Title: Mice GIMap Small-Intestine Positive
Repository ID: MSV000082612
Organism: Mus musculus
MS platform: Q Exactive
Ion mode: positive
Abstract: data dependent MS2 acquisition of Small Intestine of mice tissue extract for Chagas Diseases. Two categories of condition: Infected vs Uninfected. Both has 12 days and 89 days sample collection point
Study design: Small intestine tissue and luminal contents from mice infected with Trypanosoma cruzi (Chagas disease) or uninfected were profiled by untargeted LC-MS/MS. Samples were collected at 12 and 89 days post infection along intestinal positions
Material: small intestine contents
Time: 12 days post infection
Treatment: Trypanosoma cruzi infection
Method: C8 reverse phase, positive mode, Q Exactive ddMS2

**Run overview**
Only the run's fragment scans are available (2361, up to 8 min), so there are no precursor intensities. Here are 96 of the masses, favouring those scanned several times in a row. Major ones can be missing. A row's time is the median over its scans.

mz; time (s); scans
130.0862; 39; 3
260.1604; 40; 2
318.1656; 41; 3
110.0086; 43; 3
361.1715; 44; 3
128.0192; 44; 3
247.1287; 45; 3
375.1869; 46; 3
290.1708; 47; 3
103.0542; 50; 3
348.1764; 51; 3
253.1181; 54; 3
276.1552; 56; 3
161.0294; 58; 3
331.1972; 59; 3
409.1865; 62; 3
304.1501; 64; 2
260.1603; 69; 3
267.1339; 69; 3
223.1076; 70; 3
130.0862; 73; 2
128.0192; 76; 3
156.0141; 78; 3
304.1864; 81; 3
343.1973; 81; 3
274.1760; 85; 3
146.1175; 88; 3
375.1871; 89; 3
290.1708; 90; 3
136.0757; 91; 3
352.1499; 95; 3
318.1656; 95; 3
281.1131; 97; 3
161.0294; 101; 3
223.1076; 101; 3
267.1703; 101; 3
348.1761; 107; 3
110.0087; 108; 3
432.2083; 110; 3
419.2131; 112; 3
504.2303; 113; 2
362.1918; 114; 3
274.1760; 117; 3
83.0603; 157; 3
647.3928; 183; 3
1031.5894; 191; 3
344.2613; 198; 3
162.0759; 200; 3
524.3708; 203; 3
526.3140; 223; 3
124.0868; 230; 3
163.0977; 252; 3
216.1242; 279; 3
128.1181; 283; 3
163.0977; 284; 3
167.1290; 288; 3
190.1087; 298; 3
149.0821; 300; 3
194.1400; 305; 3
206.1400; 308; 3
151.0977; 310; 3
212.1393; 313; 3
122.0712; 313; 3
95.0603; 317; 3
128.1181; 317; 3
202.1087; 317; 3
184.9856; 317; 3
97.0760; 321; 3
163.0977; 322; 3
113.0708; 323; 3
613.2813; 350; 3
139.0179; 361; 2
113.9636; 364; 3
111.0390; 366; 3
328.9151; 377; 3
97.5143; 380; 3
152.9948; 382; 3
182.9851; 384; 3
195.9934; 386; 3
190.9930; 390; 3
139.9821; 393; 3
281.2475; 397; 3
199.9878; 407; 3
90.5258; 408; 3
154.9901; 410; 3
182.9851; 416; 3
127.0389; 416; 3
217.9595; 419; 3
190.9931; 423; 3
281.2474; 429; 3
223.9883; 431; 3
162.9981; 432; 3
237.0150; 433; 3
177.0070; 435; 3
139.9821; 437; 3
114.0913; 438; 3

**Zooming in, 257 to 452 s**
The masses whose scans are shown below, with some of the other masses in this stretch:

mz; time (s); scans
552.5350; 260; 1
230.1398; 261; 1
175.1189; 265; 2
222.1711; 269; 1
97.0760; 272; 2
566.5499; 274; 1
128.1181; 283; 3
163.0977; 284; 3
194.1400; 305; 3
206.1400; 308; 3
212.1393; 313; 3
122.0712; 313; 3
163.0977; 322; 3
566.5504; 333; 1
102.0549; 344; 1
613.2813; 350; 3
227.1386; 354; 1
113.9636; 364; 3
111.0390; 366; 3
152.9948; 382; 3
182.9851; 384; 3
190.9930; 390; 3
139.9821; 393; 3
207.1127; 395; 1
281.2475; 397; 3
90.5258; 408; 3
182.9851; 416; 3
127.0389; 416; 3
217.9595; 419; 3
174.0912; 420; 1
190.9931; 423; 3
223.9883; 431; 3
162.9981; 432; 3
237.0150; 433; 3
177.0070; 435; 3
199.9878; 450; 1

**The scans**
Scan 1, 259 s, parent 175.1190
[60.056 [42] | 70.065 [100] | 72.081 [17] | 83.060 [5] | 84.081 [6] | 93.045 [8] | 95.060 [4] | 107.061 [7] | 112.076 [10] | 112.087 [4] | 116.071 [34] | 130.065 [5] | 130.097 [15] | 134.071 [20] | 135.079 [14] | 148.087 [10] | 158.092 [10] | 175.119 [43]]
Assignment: Formula C6H14N4O2, ion [M+H]+. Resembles Arginine (N=C(N)NCCCC(N)C(=O)O) but not peak for peak; possibly an isomer. (Organic acids and derivatives / Carboxylic acids and derivatives).
Peaks: 70.065 C4H8N+; 72.081 C4H10N+; 112.087 C5H10N3+ loss of CH5NO2; 116.071 C5H10NO2+ loss of CH5N3; 130.097 C5H12N3O+ loss of CH3NO; 158.092 C6H12N3O2+ loss of NH3; 175.119 C6H15N4O2+ precursor

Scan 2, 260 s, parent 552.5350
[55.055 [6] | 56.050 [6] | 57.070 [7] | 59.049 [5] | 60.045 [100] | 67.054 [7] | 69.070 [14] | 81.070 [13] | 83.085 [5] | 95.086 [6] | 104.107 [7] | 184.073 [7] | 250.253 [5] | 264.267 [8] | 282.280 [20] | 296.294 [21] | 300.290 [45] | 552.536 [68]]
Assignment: Likely formula C35H71NO4 ([M+H-H2O]+, ion C35H70NO3+). Confidence 0.87. Class: Sphingolipids.
Peaks: 55.055 C4H7+; 56.050 C3H6N+; 57.070 C4H9+; 59.049 C3H7O+; 60.045 C2H6NO+; 67.054 C5H7+; 69.070 C5H9+; 81.070 C6H9+; 83.085 C6H11+; 95.086 C7H11+; 104.107 C5H14NO+; 250.253 C17H32N+; 282.280 C18H36NO+; 296.294 C19H38NO+; 300.290 C18H38NO2+; 552.536 C35H70NO3+ precursor

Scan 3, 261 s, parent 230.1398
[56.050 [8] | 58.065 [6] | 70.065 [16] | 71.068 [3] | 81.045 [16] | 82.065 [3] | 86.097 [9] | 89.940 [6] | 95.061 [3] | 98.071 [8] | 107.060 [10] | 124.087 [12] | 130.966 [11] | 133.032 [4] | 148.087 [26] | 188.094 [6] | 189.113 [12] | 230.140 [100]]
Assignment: Ion formula C12H16N5+; adduct and structure open. Confidence 0.96.
Peaks: 56.050 C3H6N+; 58.065 C3H8N+; 70.065 C4H8N+; 81.045 C4H5N2+; 82.065 C5H8N+; 86.097 C5H12N+; 95.061 C5H7N2+; 98.071 C4H8N3+; 107.060 C6H7N2+; 124.087 C6H10N3+; 148.087 C8H10N3+ loss of C4H6N2; 188.094 C9H10N5+ loss of C3H6; 189.113 C10H13N4+ loss of C2H3N; 230.140 C12H16N5+ precursor

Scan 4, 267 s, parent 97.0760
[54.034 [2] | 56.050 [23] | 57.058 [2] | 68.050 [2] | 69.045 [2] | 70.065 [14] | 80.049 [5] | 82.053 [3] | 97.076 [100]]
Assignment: Ion formula C5H9N2+; adduct and structure open. Confidence 1.00.
Peaks: 54.034 C3H4N+ loss of C2H5N; 56.050 C3H6N+ loss of C2H3N; 68.050 C4H6N+ loss of CH3N; 69.045 C3H5N2+ loss of C2H4; 70.065 C4H8N+ loss of HCN; 80.049 C5H6N+ loss of NH3; 97.076 C5H9N2+ precursor

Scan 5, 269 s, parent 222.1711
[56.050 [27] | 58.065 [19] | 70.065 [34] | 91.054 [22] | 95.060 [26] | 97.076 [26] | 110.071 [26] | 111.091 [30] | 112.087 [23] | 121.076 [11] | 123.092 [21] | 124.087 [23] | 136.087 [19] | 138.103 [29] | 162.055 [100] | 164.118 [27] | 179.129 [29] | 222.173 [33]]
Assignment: Likely formula C11H19N5 ([M+H]+, ion C11H20N5+). Confidence 0.83.
Peaks: 56.050 C3H6N+; 58.065 C3H8N+; 70.065 C4H8N+; 91.054 C7H7+; 95.060 C5H7N2+; 97.076 C5H9N2+; 110.071 C5H8N3+; 111.091 C6H11N2+; 112.087 C5H10N3+; 121.076 C7H9N2+; 123.092 C7H11N2+ loss of C4H9N3; 124.087 C6H10N3+ loss of C5H10N2; 136.087 C7H10N3+ loss of C4H10N2; 138.103 C7H12N3+ loss of C4H8N2; 164.118 C9H14N3+ loss of C2H6N2; 179.129 C9H15N4+ loss of C2H5N; 222.173 C11H20N5+ precursor

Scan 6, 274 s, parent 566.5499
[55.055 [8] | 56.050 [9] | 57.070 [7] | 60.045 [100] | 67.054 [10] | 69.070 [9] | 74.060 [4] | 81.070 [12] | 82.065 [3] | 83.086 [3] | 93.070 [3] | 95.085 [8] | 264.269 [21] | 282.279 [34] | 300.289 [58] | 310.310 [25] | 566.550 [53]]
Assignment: Likely formula C36H73NO4 ([M+H-H2O]+, ion C36H72NO3+). Confidence 0.97. Class: Sphingolipids.
Peaks: 55.055 C4H7+; 56.050 C3H6N+; 57.070 C4H9+; 60.045 C2H6NO+; 67.054 C5H7+; 69.070 C5H9+; 81.070 C6H9+; 95.085 C7H11+; 264.269 C18H34N+; 282.279 C18H36NO+; 300.289 C18H38NO2+; 310.310 C20H40NO+; 566.550 C36H72NO3+ precursor

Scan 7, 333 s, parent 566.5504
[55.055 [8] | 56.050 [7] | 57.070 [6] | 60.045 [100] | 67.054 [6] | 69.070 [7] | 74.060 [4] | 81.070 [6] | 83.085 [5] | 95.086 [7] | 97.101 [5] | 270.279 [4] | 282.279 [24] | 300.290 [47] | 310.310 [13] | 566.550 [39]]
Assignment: Likely formula C36H73NO4 ([M+H-H2O]+, ion C36H72NO3+). Confidence 0.98. Class: Sphingolipids.
Peaks: 55.055 C4H7+; 56.050 C3H6N+; 57.070 C4H9+; 60.045 C2H6NO+; 67.054 C5H7+; 69.070 C5H9+; 81.070 C6H9+; 83.085 C6H11+; 95.086 C7H11+; 97.101 C7H13+; 282.279 C18H36NO+; 300.290 C18H38NO2+; 310.310 C20H40NO+; 566.550 C36H72NO3+ precursor

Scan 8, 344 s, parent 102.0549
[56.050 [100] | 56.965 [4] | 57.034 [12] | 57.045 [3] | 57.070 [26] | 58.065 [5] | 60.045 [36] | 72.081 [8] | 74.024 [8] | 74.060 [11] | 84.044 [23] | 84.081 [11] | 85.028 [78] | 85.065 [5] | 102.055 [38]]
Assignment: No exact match. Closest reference: 5-aminopentanoate, NCCCCC(=O)O ([M+H-H2O]+ 100.0757), shifted by +1.9793 (+O -CH2). Ion formula C4H8NO2+. Treat the relationship as a lead only.
Peaks: 56.050 C3H6N+ loss of CH2O2; 57.034 C3H5O+ loss of CH3NO; 58.065 C3H8N+ loss of CO2; 60.045 C2H6NO+ loss of C2H2O; 74.024 C2H4NO2+ loss of C2H4; 74.060 C3H8NO+ loss of CO; 84.044 C4H6NO+ loss of H2O; 85.028 C4H5O2+ loss of NH3; 102.055 C4H8NO2+ precursor

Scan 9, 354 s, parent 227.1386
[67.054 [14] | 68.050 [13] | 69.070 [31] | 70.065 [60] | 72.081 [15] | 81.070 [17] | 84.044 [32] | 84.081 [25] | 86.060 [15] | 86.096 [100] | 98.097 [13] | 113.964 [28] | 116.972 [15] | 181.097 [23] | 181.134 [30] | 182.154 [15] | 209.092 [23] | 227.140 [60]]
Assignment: Likely formula C11H18N2O3 ([M+H]+, ion C11H19N2O3+). Confidence 0.91. Class: Carboxylic acids and derivatives.
Candidates for C11H18N2O3 [M+H]+, with the chance of each: CCC(C)C1NC(=O)C2CCC(O)N2C1=O 0.06; CC(C)CC1N=C(O)C2CCC(O)N2C1=O 0.04; other 0.90
Peaks: 67.054 C5H7+; 68.050 C4H6N+; 69.070 C5H9+; 70.065 C4H8N+; 72.081 C4H10N+; 81.070 C6H9+; 84.044 C4H6NO+; 84.081 C5H10N+; 86.060 C4H8NO+; 86.096 C5H12N+; 98.097 C6H12N+; 181.097 C9H13N2O2+ loss of C2H6O; 181.134 C10H17N2O+ loss of CH2O2; 227.140 C11H19N2O3+ precursor

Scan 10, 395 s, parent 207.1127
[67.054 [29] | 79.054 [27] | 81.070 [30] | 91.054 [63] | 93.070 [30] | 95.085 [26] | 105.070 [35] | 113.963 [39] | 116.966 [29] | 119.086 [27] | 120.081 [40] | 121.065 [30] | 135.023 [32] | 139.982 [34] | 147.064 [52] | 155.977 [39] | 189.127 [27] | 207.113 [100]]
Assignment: Tentative composition C11H15N2O2+. Confidence 0.86.
Peaks: 67.054 C5H7+; 79.054 C6H7+; 81.070 C6H9+; 91.054 C7H7+; 93.070 C7H9+; 95.085 C7H11+; 105.070 C8H9+; 119.086 C9H11+ loss of C2H4N2O2; 120.081 C8H10N+ loss of C3H5NO2; 121.065 C8H9O+ loss of C3H6N2O; 207.113 C11H15N2O2+ precursor

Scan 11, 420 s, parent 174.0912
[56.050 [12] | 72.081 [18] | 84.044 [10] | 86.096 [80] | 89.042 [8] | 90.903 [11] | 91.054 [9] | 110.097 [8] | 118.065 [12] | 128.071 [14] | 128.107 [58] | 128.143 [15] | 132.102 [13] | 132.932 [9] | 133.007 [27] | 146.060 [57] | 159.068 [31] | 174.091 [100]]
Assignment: Tentative composition C11H12NO+.

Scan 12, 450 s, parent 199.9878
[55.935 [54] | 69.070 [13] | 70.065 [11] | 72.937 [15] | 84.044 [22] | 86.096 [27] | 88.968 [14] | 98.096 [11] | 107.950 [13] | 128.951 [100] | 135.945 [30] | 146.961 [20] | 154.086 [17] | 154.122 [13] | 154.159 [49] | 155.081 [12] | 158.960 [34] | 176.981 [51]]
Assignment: Likely iron adduct ion: FeC5H8N2O3+. Confidence 0.95.

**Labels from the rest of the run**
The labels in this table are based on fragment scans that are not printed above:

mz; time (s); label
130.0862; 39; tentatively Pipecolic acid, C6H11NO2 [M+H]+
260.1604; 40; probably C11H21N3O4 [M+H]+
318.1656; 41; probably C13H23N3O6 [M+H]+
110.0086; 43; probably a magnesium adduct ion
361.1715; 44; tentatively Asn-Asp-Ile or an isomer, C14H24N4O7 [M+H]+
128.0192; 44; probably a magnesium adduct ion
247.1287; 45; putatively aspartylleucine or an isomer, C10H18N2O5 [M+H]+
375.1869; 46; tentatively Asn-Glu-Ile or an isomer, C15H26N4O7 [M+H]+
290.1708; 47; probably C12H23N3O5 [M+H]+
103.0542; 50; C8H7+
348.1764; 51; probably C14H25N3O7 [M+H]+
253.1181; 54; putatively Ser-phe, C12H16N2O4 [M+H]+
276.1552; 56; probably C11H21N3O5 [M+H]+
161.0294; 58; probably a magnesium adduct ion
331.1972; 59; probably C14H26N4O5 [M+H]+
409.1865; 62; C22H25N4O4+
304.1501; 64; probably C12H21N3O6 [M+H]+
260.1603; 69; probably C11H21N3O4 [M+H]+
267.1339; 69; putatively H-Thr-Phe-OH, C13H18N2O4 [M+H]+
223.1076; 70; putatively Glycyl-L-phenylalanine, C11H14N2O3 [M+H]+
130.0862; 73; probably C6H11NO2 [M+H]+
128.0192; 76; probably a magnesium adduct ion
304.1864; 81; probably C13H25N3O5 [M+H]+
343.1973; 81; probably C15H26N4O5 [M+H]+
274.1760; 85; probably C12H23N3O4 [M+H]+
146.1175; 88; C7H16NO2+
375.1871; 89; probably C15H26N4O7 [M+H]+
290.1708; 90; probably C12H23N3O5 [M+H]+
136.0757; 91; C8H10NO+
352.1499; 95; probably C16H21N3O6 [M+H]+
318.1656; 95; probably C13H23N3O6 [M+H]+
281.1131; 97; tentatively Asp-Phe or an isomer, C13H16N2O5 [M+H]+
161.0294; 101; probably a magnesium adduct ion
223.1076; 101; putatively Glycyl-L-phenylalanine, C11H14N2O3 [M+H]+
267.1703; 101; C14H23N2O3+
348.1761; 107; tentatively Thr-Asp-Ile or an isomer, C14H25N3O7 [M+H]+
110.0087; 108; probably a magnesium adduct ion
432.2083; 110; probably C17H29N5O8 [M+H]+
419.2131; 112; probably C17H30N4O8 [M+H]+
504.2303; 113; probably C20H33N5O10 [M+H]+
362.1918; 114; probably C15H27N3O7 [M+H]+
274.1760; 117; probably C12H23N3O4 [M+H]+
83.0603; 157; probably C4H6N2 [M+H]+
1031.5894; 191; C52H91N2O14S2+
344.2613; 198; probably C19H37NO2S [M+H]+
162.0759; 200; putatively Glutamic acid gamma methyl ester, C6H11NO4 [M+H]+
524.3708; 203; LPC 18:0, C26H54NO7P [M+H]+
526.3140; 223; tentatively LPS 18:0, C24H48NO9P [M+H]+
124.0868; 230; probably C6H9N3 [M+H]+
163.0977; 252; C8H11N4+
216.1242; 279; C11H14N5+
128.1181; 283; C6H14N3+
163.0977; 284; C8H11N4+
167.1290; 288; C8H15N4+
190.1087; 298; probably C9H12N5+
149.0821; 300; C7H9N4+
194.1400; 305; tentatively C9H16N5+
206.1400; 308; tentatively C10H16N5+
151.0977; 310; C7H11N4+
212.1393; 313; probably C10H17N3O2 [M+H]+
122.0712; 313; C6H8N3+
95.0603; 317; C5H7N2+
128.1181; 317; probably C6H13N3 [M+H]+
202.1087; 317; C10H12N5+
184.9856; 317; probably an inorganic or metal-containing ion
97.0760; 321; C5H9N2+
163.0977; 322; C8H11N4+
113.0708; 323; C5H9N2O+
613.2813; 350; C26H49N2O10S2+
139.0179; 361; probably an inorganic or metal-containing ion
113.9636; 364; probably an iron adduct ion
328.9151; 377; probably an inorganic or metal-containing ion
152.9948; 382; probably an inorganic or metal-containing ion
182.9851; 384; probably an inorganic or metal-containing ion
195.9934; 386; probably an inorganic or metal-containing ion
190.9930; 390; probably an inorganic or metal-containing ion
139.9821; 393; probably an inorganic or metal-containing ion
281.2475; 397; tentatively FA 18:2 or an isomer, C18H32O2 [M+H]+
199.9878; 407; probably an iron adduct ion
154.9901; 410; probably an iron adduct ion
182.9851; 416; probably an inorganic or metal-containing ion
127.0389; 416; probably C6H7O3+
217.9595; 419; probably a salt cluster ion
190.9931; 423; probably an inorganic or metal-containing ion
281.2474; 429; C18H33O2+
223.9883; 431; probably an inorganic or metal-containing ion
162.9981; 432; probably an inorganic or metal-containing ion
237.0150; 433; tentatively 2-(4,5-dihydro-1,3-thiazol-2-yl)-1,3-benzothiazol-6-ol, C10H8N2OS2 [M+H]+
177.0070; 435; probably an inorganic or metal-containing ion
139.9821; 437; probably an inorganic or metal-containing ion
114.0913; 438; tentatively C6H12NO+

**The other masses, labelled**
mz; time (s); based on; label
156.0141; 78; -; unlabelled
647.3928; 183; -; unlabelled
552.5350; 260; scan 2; probably C35H71NO4 [M+H-H2O]+
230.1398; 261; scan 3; C12H16N5+
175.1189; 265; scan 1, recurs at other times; tentatively Arginine or an isomer, C6H14N4O2 [M+H]+ (perhaps background, or a peak's tail)
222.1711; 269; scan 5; probably C11H19N5 [M+H]+
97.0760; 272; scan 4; C5H9N2+
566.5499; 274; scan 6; probably C36H73NO4 [M+H-H2O]+
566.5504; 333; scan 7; probably C36H73NO4 [M+H-H2O]+
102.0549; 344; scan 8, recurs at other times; C4H8NO2+ (perhaps background, or a peak's tail)
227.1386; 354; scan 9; probably C11H18N2O3 [M+H]+
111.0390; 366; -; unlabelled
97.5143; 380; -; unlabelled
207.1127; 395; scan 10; tentatively C11H15N2O2+
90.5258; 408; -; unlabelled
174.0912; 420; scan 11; tentatively C11H12NO+
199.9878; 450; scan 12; probably an iron adduct ion